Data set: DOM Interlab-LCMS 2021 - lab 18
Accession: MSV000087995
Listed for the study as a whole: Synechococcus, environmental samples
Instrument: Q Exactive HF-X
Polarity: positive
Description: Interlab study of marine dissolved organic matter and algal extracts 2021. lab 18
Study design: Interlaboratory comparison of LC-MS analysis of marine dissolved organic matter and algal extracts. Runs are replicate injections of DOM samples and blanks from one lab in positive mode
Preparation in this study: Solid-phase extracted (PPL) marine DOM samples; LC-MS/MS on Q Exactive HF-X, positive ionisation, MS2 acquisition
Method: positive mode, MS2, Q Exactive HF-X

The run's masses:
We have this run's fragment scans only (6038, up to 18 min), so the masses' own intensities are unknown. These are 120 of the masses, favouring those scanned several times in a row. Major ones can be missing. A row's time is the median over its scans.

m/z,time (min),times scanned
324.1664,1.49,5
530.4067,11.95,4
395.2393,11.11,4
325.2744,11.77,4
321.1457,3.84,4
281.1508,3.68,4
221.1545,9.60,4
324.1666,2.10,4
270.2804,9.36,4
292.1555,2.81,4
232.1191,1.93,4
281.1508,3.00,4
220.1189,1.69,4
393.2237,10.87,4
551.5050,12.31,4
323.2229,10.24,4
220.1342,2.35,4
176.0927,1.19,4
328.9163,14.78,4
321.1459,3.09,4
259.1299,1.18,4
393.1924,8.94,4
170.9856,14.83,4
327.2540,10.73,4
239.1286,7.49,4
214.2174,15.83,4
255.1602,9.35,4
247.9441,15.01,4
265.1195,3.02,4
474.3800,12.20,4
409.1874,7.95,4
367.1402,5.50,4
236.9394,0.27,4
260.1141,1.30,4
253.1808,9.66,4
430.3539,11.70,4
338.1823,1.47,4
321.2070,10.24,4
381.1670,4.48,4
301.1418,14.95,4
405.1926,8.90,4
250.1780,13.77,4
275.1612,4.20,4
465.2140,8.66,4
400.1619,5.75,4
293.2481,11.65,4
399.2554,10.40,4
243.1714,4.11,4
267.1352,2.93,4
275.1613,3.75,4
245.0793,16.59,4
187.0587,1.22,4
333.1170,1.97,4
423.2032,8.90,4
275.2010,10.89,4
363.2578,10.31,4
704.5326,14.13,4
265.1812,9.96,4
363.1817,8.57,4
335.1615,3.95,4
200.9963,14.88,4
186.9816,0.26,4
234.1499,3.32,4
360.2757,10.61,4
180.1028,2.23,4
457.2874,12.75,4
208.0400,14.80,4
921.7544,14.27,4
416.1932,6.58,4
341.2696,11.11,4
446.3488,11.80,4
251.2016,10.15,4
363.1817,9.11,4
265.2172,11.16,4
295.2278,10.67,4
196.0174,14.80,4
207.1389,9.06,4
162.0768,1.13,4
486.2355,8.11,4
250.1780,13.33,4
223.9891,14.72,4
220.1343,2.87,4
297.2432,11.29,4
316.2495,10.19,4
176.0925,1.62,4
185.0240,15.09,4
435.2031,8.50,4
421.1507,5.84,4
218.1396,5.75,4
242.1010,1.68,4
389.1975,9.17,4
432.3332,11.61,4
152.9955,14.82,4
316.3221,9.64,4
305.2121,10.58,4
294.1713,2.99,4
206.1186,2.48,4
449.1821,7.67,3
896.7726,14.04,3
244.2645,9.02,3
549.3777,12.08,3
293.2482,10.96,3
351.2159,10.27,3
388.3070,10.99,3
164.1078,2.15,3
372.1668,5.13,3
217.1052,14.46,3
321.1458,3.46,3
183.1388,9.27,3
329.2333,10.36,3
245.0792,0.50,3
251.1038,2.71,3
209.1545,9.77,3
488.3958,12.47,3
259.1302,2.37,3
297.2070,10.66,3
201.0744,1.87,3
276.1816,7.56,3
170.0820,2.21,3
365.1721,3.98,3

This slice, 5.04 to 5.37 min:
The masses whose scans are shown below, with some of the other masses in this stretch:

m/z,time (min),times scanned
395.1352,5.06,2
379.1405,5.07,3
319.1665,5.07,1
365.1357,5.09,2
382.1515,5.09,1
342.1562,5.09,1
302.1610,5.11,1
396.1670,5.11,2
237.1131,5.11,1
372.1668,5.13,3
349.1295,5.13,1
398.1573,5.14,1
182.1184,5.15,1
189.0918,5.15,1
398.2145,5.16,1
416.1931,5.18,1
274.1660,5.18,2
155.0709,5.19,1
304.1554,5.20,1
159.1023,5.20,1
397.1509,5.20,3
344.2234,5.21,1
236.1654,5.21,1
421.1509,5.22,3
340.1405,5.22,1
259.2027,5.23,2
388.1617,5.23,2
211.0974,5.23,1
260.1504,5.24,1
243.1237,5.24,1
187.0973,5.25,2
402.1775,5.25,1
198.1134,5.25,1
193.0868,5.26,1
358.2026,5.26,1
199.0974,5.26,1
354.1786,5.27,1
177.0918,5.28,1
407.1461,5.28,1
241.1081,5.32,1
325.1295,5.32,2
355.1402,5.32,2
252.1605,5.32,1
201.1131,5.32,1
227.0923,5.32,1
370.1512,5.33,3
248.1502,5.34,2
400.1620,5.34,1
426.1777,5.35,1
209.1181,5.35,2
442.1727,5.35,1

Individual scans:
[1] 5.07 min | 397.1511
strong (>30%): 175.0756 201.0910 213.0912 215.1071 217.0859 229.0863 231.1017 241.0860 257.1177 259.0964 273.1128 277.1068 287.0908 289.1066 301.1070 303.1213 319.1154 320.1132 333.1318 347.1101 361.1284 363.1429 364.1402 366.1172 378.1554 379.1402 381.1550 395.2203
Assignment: Ion formula C19H25O9+; adduct and structure open.
Ranked candidates for C19H24O9 [M+H]+:
CC(=O)OCC12C(C=C(C)C(=O)C1O)OC1C(O)C(OC(C)=O)C2(C)C12CO2 14%
CC(=O)OCC12C(C=C(C)C(=O)C1O)OC1C(OC(C)=O)C(O)C2(C)C12CO2 7%
8-C-Glucosyl-(R)-aloesol, Cc1cc(O)c(C2OC(CO)C(O)C(O)C2O)c2oc(CC(C)O)cc(=O)c12 6%
something else 73%
Peaks:
175.0756: C11H11O2+
201.0910: C13H13O2+ (loss of C6H12O7)
213.0912: C14H13O2+ (loss of C5H12O7)
215.1071: C14H15O2+ (loss of C5H10O7)
217.0859: C13H13O3+ (loss of C6H12O6)
229.0863: C14H13O3+ (loss of C5H12O6)
231.1017: C14H15O3+ (loss of C5H10O6)
257.1177: C16H17O3+ (loss of C3H8O6)
259.0964: C15H15O4+ (loss of C4H10O5)
273.1128: C16H17O4+ (loss of C3H8O5)
277.1068: C15H17O5+ (loss of C4H8O4)
287.0908: C16H15O5+
289.1066: C16H17O5+ (loss of C3H8O4)
301.1070: C17H17O5+
361.1284: C19H21O7+ (loss of 2 H2O)
379.1402: C19H23O8+ (loss of H2O)

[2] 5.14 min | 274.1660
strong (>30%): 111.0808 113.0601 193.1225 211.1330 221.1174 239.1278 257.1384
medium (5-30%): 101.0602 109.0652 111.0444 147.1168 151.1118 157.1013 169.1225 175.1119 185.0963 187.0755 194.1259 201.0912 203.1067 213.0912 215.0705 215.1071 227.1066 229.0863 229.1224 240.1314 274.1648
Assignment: Ion formula C13H24NO5+; adduct and structure open.
Peaks:
101.0602: C5H9O2+ (loss of C8H15NO3)
109.0652: C7H9O+ (loss of C6H15NO4)
111.0444: C6H7O2+ (loss of C7H17NO3)
111.0808: C7H11O+ (loss of C6H13NO4)
113.0601: C6H9O2+ (loss of C7H15NO3)
147.1168: C11H15+
151.1118: C10H15O+ (loss of C3H9NO4)
157.1013: C12H13+
169.1225: C10H17O2+ (loss of C3H7NO3)
175.1119: C12H15O+
185.0963: C13H13O+
193.1225: C12H17O2+
203.1067: C13H15O2+
211.1330: C12H19O3+ (loss of CH5NO2)
221.1174: C13H17O3+ (loss of 2 H2O + NH3)
239.1278: C13H19O4+ (loss of H2O + NH3)
257.1384: C13H21O5+ (loss of NH3)
274.1648: C13H24NO5+ (precursor)

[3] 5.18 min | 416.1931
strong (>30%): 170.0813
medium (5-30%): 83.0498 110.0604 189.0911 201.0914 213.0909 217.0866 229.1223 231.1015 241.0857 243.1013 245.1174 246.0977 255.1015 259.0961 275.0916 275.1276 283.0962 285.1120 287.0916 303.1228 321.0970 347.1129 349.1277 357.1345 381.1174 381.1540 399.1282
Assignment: Mass differences fit H2O + NH3 to 381.1540. Small ions: 83.0498 C5H7O+. No confident formula. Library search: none.

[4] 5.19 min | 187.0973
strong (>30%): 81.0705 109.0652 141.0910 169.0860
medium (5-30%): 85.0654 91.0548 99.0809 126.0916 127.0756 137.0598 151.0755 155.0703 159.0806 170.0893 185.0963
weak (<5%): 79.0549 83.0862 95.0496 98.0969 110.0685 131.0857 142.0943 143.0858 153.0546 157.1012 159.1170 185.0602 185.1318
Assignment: C9H15O4+; most likely C9H14O4 as [M+H]+. No structure assigned.
Peaks:
81.0705: C6H9+ (loss of C3H6O4)
85.0654: C5H9O+ (loss of C4H6O3)
91.0548: C7H7+
99.0809: C6H11O+ (loss of C3H4O3)
109.0652: C7H9O+ (loss of C2H6O3)
127.0756: C7H11O2+ (loss of C2H4O2)
137.0598: C8H9O2+
141.0910: C8H13O2+ (loss of CH2O2)
151.0755: C9H11O2+ (loss of 2 H2O)
155.0703: C8H11O3+ (loss of CH4O)
169.0860: C9H13O3+ (loss of H2O)

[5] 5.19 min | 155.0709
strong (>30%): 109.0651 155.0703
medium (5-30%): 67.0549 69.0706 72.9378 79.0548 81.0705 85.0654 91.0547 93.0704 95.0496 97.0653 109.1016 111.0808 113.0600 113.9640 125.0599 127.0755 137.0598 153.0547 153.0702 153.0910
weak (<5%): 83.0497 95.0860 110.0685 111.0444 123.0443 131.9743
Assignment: Ion formula C8H11O3+; adduct and structure open.
Peaks:
67.0549: C5H7+ (loss of C3H4O3)
69.0706: C5H9+ (loss of C3H2O3)
79.0548: C6H7+ (loss of C2H4O3)
81.0705: C6H9+ (loss of C2H2O3)
83.0497: C5H7O+ (loss of C3H4O2)
85.0654: C5H9O+ (loss of C3H2O2)
91.0547: C7H7+ (loss of CH2O2 + H2O)
93.0704: C7H9+ (loss of CH2O3)
95.0496: C6H7O+ (loss of C2H4O2)
97.0653: C6H9O+ (loss of C2H2O2)
109.0651: C7H9O+ (loss of CH2O2)
111.0444: C6H7O2+ (loss of C2H4O)
111.0808: C7H11O+ (loss of CO2)
113.0600: C6H9O2+ (loss of C2H2O)
123.0443: C7H7O2+ (loss of CH4O)
125.0599: C7H9O2+ (loss of CH2O)
127.0755: C7H11O2+ (loss of CO)
137.0598: C8H9O2+ (loss of H2O)
155.0703: C8H11O3+ (precursor)

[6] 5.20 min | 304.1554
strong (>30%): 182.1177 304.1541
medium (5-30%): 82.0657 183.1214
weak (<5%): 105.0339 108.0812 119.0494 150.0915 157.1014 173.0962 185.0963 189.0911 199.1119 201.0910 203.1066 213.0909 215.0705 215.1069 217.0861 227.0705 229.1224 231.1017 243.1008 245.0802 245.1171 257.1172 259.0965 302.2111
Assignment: C17H22NO4+; most likely C17H21NO4 as [M+H]+. No structure assigned.
Peaks:
82.0657: C5H8N+
105.0339: C7H5O+ (loss of C10H17NO3)
150.0915: C9H12NO+ (loss of C8H10O3)
182.1177: C10H16NO2+ (loss of C7H6O2)
304.1541: C17H22NO4+ (precursor)

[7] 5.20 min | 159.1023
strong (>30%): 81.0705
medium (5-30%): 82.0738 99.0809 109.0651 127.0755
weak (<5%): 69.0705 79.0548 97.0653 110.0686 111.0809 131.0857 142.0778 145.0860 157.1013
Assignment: Ion formula C8H15O3+; adduct and structure open.
Peaks:
81.0705: C6H9+ (loss of C2H6O3)
99.0809: C6H11O+ (loss of C2H4O2)
109.0651: C7H9O+
127.0755: C7H11O2+ (loss of CH4O)

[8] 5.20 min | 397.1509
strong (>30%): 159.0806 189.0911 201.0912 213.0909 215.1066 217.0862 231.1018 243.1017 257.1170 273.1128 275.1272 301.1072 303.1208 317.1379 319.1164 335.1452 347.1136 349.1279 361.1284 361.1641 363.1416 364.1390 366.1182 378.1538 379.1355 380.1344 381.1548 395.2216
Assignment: C19H25O9+; most likely C19H24O9 as [M+H]+. No structure assigned.
Peaks:
159.0806: C11H11O+
189.0911: C12H13O2+
201.0912: C13H13O2+ (loss of C6H12O7)
213.0909: C14H13O2+ (loss of C5H12O7)
215.1066: C14H15O2+ (loss of C5H10O7)
217.0862: C13H13O3+ (loss of C6H12O6)
231.1018: C14H15O3+ (loss of C5H10O6)
243.1017: C15H15O3+ (loss of C4H10O6)
257.1170: C16H17O3+ (loss of C3H8O6)
273.1128: C16H17O4+ (loss of C3H8O5)
275.1272: C16H19O4+ (loss of C3H6O5)
301.1072: C17H17O5+
317.1379: C18H21O5+ (loss of CH4O4)
319.1164: C17H19O6+ (loss of C2H6O3)
347.1136: C18H19O7+
349.1279: C18H21O7+ (loss of CH4O2)
361.1284: C19H21O7+ (loss of 2 H2O)

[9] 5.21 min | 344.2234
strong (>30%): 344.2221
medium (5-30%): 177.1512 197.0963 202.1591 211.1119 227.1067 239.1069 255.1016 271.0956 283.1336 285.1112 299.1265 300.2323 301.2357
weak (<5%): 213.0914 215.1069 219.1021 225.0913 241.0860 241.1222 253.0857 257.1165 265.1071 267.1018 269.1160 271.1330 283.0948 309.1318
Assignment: Ion formula C21H30NO3+; adduct and structure open.
Peaks:
177.1512: C12H19N+•
197.0963: C14H13O+ (loss of C7H17NO2)
202.1591: C14H20N+ (loss of C7H10O3)
211.1119: C15H15O+ (loss of C6H15NO2)
213.0914: C14H13O2+ (loss of C7H17NO)
215.1069: C14H15O2+ (loss of C7H15NO)
219.1021: C13H15O3+ (loss of C8H15N)
227.1067: C15H15O2+ (loss of C6H15NO)
241.1222: C16H17O2+ (loss of C5H13NO)
257.1165: C16H17O3+ (loss of C5H13N)
271.1330: C17H19O3+ (loss of C4H11N)
300.2323: C20H30NO+ (loss of CO2)
344.2221: C21H30NO3+ (precursor)

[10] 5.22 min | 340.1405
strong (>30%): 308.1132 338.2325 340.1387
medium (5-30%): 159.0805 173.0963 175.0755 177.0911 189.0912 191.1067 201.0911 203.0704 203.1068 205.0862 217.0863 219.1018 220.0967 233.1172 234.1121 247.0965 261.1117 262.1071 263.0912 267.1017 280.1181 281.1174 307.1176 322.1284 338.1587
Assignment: Ion formula C16H22NO7+; adduct and structure open.
Peaks:
159.0805: C11H11O+ (loss of C5H11NO6)
173.0963: C12H13O+ (loss of C4H9NO6)
175.0755: C11H11O2+ (loss of C5H11NO5)
177.0911: C11H13O2+ (loss of C5H9NO5)
189.0912: C12H13O2+ (loss of C4H9NO5)
191.1067: C12H15O2+ (loss of C4H7NO5)
201.0911: C13H13O2+ (loss of C3H9NO5)
203.0704: C12H11O3+ (loss of C4H11NO4)
203.1068: C13H15O2+ (loss of C3H7NO5)
205.0862: C12H13O3+ (loss of C4H9NO4)
217.0863: C13H13O3+ (loss of C3H9NO4)
219.1018: C13H15O3+ (loss of C3H7NO4)
220.0967: C12H14NO3+ (loss of C4H8O4)
233.1172: C14H17O3+ (loss of C2H5NO4)
234.1121: C13H16NO3+ (loss of C3H6O4)
247.0965: C14H15O4+ (loss of C2H7NO3)
261.1117: C15H17O4+ (loss of CH5NO3)
262.1071: C14H16NO4+ (loss of C2H6O3)
263.0912: C14H15O5+ (loss of C2H7NO2)
280.1181: C14H18NO5+ (loss of C2H4O2)
308.1132: C15H18NO6+ (loss of CH4O)
322.1284: C16H20NO6+ (loss of H2O)
340.1387: C16H22NO7+ (precursor)

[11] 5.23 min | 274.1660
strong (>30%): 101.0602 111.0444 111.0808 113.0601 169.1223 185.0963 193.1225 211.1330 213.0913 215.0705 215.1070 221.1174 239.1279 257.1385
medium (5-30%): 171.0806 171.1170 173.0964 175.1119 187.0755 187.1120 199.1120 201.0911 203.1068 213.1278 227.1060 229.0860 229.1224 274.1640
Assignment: C13H24NO5+; most likely C13H20O5 as [M+NH4]+. No structure assigned.
Peaks:
101.0602: C5H9O2+ (loss of C8H15NO3)
111.0444: C6H7O2+ (loss of C7H17NO3)
111.0808: C7H11O+ (loss of C6H13NO4)
113.0601: C6H9O2+ (loss of C7H15NO3)
169.1223: C10H17O2+ (loss of C3H7NO3)
171.0806: C12H11O+
173.0964: C12H13O+
175.1119: C12H15O+
185.0963: C13H13O+
193.1225: C12H17O2+
203.1068: C13H15O2+
211.1330: C12H19O3+ (loss of CH5NO2)
221.1174: C13H17O3+ (loss of 2 H2O + NH3)
239.1279: C13H19O4+ (loss of H2O + NH3)
257.1385: C13H21O5+ (loss of NH3)
274.1640: C13H24NO5+ (precursor)

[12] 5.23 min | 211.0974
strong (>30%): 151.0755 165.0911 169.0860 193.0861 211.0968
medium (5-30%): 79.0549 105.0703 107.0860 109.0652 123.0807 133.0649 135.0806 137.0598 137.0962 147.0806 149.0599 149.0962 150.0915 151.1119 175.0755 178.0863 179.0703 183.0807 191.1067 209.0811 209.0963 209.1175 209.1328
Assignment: Ion formula C11H15O4+; adduct and structure open.
Peaks:
79.0549: C6H7+ (loss of C5H8O4)
105.0703: C8H9+ (loss of C3H6O4)
107.0860: C8H11+ (loss of C3H4O4)
109.0652: C7H9O+ (loss of C4H6O3)
123.0807: C8H11O+ (loss of C3H4O3)
133.0649: C9H9O+ (loss of C2H6O3)
135.0806: C9H11O+ (loss of C2H4O3)
137.0598: C8H9O2+ (loss of C3H6O2)
137.0962: C9H13O+ (loss of C2H2O3)
147.0806: C10H11O+ (loss of CH2O2 + H2O)
149.0599: C9H9O2+ (loss of C2H6O2)
149.0962: C10H13O+ (loss of CH2O3)
151.0755: C9H11O2+ (loss of C2H4O2)
165.0911: C10H13O2+ (loss of CH2O2)
169.0860: C9H13O3+ (loss of C2H2O)
175.0755: C11H11O2+ (loss of 2 H2O)
179.0703: C10H11O3+ (loss of CH4O)
193.0861: C11H13O3+ (loss of H2O)
211.0968: C11H15O4+ (precursor)

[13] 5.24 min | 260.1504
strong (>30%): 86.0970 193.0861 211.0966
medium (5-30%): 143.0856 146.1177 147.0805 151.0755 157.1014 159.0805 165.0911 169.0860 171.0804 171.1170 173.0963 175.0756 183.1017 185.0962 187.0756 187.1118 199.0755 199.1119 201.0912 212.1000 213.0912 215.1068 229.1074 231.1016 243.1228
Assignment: Ion formula C12H22NO5+; adduct and structure open.
Peaks:
143.0856: C11H11+
147.0805: C10H11O+
151.0755: C9H11O2+
159.0805: C11H11O+
165.0911: C10H13O2+
169.0860: C9H13O3+ (loss of C3H9NO2)
171.0804: C12H11O+
175.0756: C11H11O2+
183.1017: C10H15O3+ (loss of C2H7NO2)
193.0861: C11H13O3+
211.0966: C11H15O4+
229.1074: C11H17O5+ (loss of CH5N)
243.1228: C12H19O5+ (loss of NH3)

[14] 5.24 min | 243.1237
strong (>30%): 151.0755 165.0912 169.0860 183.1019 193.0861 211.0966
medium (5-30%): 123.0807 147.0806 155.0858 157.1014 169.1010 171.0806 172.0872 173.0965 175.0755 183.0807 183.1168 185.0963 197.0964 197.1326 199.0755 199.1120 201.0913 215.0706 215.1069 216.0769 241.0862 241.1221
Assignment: C12H19O5+; most likely C12H18O5 as [M+H]+. No structure assigned.
Peaks:
123.0807: C8H11O+ (loss of C4H8O4)
147.0806: C10H11O+
151.0755: C9H11O2+ (loss of C3H8O3)
165.0912: C10H13O2+ (loss of C2H6O3)
169.0860: C9H13O3+ (loss of C3H6O2)
171.0806: C12H11O+
175.0755: C11H11O2+
183.1019: C10H15O3+ (loss of C2H4O2)
193.0861: C11H13O3+
211.0966: C11H15O4+ (loss of CH4O)

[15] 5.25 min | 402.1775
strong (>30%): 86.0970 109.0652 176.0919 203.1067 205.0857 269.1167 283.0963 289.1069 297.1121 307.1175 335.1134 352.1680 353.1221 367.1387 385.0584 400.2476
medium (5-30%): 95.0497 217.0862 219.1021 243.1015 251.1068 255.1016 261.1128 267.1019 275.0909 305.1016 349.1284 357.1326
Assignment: Best ion formula, uncertain: C18H28NO9+.
Peaks:
95.0497: C6H7O+
109.0652: C7H9O+
176.0919: C7H14NO4+
203.1067: C13H15O2+ (loss of C5H13NO7)
205.0857: C12H13O3+ (loss of C6H15NO6)
217.0862: C13H13O3+
219.1021: C13H15O3+ (loss of C5H13NO6)
243.1015: C15H15O3+
251.1068: C17H15O2+
255.1016: C16H15O3+
261.1128: C15H17O4+
267.1019: C17H15O3+
269.1167: C17H17O3+
275.0909: C15H15O5+
283.0963: C17H15O4+
289.1069: C16H17O5+
305.1016: C16H17O6+
307.1175: C16H19O6+
335.1134: C17H19O7+
349.1284: C18H21O7+ (loss of 2 H2O + NH3)
353.1221: C17H21O8+
367.1387: C18H23O8+ (loss of H2O + NH3)

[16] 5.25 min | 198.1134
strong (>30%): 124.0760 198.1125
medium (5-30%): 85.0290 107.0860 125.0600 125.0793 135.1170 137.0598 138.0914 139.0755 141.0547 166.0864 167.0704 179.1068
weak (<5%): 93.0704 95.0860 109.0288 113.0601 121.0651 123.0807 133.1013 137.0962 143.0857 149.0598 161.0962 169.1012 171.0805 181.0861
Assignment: Ion formula C10H16NO3+; adduct and structure open.
Peaks:
85.0290: C4H5O2+ (loss of C6H11NO)
107.0860: C8H11+ (loss of C2H5NO3)
113.0601: C6H9O2+ (loss of C4H7NO)
121.0651: C8H9O+ (loss of C2H7NO2)
124.0760: C7H10NO+ (loss of C3H6O2)
125.0600: C7H9O2+ (loss of C3H7NO)
137.0598: C8H9O2+ (loss of C2H7NO)
137.0962: C9H13O+ (loss of CH3NO2)
138.0914: C8H12NO+ (loss of C2H4O2)
139.0755: C8H11O2+ (loss of C2H5NO)
141.0547: C7H9O3+ (loss of C3H7N)
166.0864: C9H12NO2+ (loss of CH4O)
167.0704: C9H11O3+ (loss of CH5N)
181.0861: C10H13O3+ (loss of NH3)
198.1125: C10H16NO3+ (precursor)

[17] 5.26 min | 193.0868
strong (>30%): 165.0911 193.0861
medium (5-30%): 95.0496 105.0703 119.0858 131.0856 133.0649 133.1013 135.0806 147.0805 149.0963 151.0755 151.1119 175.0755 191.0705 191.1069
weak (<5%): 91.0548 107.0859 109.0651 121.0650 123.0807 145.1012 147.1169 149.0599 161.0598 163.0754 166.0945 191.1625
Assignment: Ion formula C11H13O3+; adduct and structure open.
Peaks:
91.0548: C7H7+ (loss of C4H6O3)
95.0496: C6H7O+ (loss of C5H6O2)
105.0703: C8H9+ (loss of C3H4O3)
107.0859: C8H11+ (loss of C3H2O3)
109.0651: C7H9O+ (loss of C4H4O2)
119.0858: C9H11+ (loss of C2H2O3)
121.0650: C8H9O+ (loss of C3H4O2)
123.0807: C8H11O+ (loss of C3H2O2)
131.0856: C10H11+ (loss of CH2O3)
133.0649: C9H9O+ (loss of C2H4O2)
135.0806: C9H11O+ (loss of C2H2O2)
147.0805: C10H11O+ (loss of CH2O2)
149.0599: C9H9O2+ (loss of C2H4O)
149.0963: C10H13O+ (loss of CO2)
151.0755: C9H11O2+ (loss of C2H2O)
161.0598: C10H9O2+ (loss of CH4O)
163.0754: C10H11O2+ (loss of CH2O)
165.0911: C10H13O2+ (loss of CO)
175.0755: C11H11O2+ (loss of H2O)
193.0861: C11H13O3+ (precursor)

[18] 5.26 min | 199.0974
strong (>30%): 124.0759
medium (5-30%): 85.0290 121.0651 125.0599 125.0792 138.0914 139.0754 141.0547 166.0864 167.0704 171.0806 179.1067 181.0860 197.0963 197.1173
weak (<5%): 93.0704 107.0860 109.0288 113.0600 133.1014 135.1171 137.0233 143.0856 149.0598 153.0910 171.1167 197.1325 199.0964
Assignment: C10H15O4+; most likely C10H14O4 as [M+H]+. No structure assigned.

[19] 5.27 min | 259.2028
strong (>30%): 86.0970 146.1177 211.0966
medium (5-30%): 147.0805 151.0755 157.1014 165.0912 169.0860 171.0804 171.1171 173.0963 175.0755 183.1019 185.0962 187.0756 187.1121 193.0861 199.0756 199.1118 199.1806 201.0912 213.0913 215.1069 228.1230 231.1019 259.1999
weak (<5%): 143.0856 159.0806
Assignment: Likely Leu-leu-ome, COC(=O)C(CC(C)C)NC(=O)C(N)CC(C)C or a close isomer (C13H26N2O3, [M+H]+).
Peaks:
86.0970: C5H12N+ (loss of C8H15NO3)
146.1177: C7H16NO2+ (loss of C6H11NO)
199.1806: C11H23N2O+ (loss of C2H4O2)
259.1999: C13H27N2O3+ (precursor)

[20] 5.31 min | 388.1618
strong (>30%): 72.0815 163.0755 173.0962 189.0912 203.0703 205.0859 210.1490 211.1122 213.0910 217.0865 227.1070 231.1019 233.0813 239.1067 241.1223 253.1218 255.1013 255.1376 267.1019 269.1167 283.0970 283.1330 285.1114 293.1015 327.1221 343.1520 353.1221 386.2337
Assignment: Best ion formula, uncertain: C17H26NO9+. Another ion of the same compound would help confirm this.
Peaks:
72.0815: C4H10N+
163.0755: C10H11O2+
173.0962: C12H13O+
189.0912: C12H13O2+ (loss of C5H13NO7)
203.0703: C12H11O3+
205.0859: C12H13O3+ (loss of C5H13NO6)
210.1490: C12H20NO2+ (loss of C5H6O7)
211.1122: C15H15O+
213.0910: C14H13O2+
227.1070: C15H15O2+
231.1019: C14H15O3+
239.1067: C16H15O2+
241.1223: C16H17O2+
255.1013: C16H15O3+
293.1015: C15H17O6+
353.1221: C17H21O8+ (loss of H2O + NH3)

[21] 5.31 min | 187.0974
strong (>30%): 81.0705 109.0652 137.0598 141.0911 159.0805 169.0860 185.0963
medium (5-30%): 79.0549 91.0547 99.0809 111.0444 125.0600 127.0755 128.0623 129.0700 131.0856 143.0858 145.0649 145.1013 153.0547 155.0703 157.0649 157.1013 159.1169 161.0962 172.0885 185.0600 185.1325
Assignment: C9H15O4+; most likely C9H14O4 as [M+H]+. No structure assigned.
Peaks:
79.0549: C6H7+ (loss of C3H8O4)
81.0705: C6H9+ (loss of C3H6O4)
91.0547: C7H7+
99.0809: C6H11O+ (loss of C3H4O3)
109.0652: C7H9O+ (loss of C2H6O3)
111.0444: C6H7O2+ (loss of C3H8O2)
125.0600: C7H9O2+ (loss of C2H6O2)
127.0755: C7H11O2+ (loss of C2H4O2)
137.0598: C8H9O2+
141.0911: C8H13O2+ (loss of CH2O2)
153.0547: C8H9O3+
155.0703: C8H11O3+ (loss of CH4O)
169.0860: C9H13O3+ (loss of H2O)

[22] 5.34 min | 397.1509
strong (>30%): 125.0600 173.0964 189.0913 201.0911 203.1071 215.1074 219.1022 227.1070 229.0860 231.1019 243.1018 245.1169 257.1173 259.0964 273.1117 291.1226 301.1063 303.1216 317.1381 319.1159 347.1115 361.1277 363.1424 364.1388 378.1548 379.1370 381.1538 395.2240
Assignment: C19H25O9+; most likely C19H24O9 as [M+H]+. No structure assigned.
Peaks:
125.0600: C7H9O2+
173.0964: C12H13O+
189.0913: C12H13O2+
201.0911: C13H13O2+ (loss of C6H12O7)
203.1071: C13H15O2+ (loss of C6H10O7)
215.1074: C14H15O2+ (loss of C5H10O7)
219.1022: C13H15O3+ (loss of C6H10O6)
227.1070: C15H15O2+ (loss of C4H10O7)
229.0860: C14H13O3+ (loss of C5H12O6)
231.1019: C14H15O3+ (loss of C5H10O6)
243.1018: C15H15O3+ (loss of C4H10O6)
245.1169: C15H17O3+ (loss of C4H8O6)
257.1173: C16H17O3+ (loss of C3H8O6)
259.0964: C15H15O4+ (loss of C4H10O5)
273.1117: C16H17O4+ (loss of C3H8O5)
291.1226: C16H19O5+ (loss of C3H6O4)
301.1063: C17H17O5+
303.1216: C17H19O5+ (loss of C2H6O4)
317.1381: C18H21O5+ (loss of CH4O4)
347.1115: C18H19O7+
361.1277: C19H21O7+ (loss of 2 H2O)

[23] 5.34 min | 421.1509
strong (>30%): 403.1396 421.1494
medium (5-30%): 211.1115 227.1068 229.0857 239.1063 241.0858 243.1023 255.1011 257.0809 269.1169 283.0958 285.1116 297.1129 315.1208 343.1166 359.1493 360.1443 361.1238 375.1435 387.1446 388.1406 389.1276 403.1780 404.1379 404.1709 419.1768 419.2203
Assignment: Ion formula C21H25O9+; adduct and structure open.
Peaks:
211.1115: C15H15O+
227.1068: C15H15O2+ (loss of C6H10O7)
229.0857: C14H13O3+ (loss of C7H12O6)
239.1063: C16H15O2+ (loss of C5H10O7)
241.0858: C15H13O3+ (loss of C6H12O6)
243.1023: C15H15O3+ (loss of C6H10O6)
255.1011: C16H15O3+ (loss of C5H10O6)
257.0809: C15H13O4+ (loss of C6H12O5)
269.1169: C17H17O3+ (loss of C4H8O6)
283.0958: C17H15O4+ (loss of C4H10O5)
285.1116: C17H17O4+ (loss of C4H8O5)
297.1129: C18H17O4+ (loss of C3H8O5)
343.1166: C19H19O6+ (loss of C2H6O3)
359.1493: C20H23O6+ (loss of CH2O3)
375.1435: C20H23O7+ (loss of CH2O2)
403.1396: C21H23O8+ (loss of H2O)
421.1494: C21H25O9+ (precursor)

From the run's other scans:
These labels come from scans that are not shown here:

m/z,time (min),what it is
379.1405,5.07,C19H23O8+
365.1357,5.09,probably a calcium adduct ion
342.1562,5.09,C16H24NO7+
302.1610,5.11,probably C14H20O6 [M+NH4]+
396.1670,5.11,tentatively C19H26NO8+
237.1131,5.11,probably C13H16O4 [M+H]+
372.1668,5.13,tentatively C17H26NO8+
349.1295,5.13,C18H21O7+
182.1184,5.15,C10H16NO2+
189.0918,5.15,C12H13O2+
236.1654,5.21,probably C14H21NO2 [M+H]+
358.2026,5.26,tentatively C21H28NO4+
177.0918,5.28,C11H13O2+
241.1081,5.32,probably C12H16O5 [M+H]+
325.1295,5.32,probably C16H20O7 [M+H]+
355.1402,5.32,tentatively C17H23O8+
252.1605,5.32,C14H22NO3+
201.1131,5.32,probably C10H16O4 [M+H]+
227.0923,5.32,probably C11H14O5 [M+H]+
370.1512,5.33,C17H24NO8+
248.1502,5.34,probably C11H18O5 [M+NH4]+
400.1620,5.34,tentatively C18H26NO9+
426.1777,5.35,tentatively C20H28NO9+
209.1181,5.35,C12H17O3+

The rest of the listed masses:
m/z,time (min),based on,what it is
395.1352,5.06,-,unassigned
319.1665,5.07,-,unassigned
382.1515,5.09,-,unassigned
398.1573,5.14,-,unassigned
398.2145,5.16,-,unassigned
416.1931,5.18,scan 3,unassigned
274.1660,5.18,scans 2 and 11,probably C13H20O5 [M+NH4]+
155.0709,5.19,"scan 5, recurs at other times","C8H11O3+ (perhaps background, or a peak's tail)"
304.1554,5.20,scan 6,probably C17H21NO4 [M+H]+
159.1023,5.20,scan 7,C8H15O3+
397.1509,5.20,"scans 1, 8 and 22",probably C19H24O9 [M+H]+
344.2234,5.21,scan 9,C21H30NO3+
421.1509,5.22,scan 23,C21H25O9+
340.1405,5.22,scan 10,C16H22NO7+
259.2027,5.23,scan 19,"likely Leu-leu-ome or an isomer, C13H26N2O3 [M+H]+"
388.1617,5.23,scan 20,tentatively C17H26NO9+
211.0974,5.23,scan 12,C11H15O4+
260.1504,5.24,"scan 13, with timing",probably [M+NH4]+ of the molecule that gives 243.1237 (C12H18O5)
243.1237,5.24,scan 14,probably C12H18O5 [M+H]+
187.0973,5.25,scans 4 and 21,probably C9H14O4 [M+H]+
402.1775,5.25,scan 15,tentatively C18H28NO9+
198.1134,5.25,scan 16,C10H16NO3+
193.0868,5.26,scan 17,C11H13O3+
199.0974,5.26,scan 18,probably C10H14O4 [M+H]+
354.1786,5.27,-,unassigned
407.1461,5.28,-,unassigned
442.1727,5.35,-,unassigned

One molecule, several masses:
- At 5.24 min, 2 masses probably come from one molecule, C12H18O5: 243.1237 [M+H]+ and 260.1504 [M+NH4]+.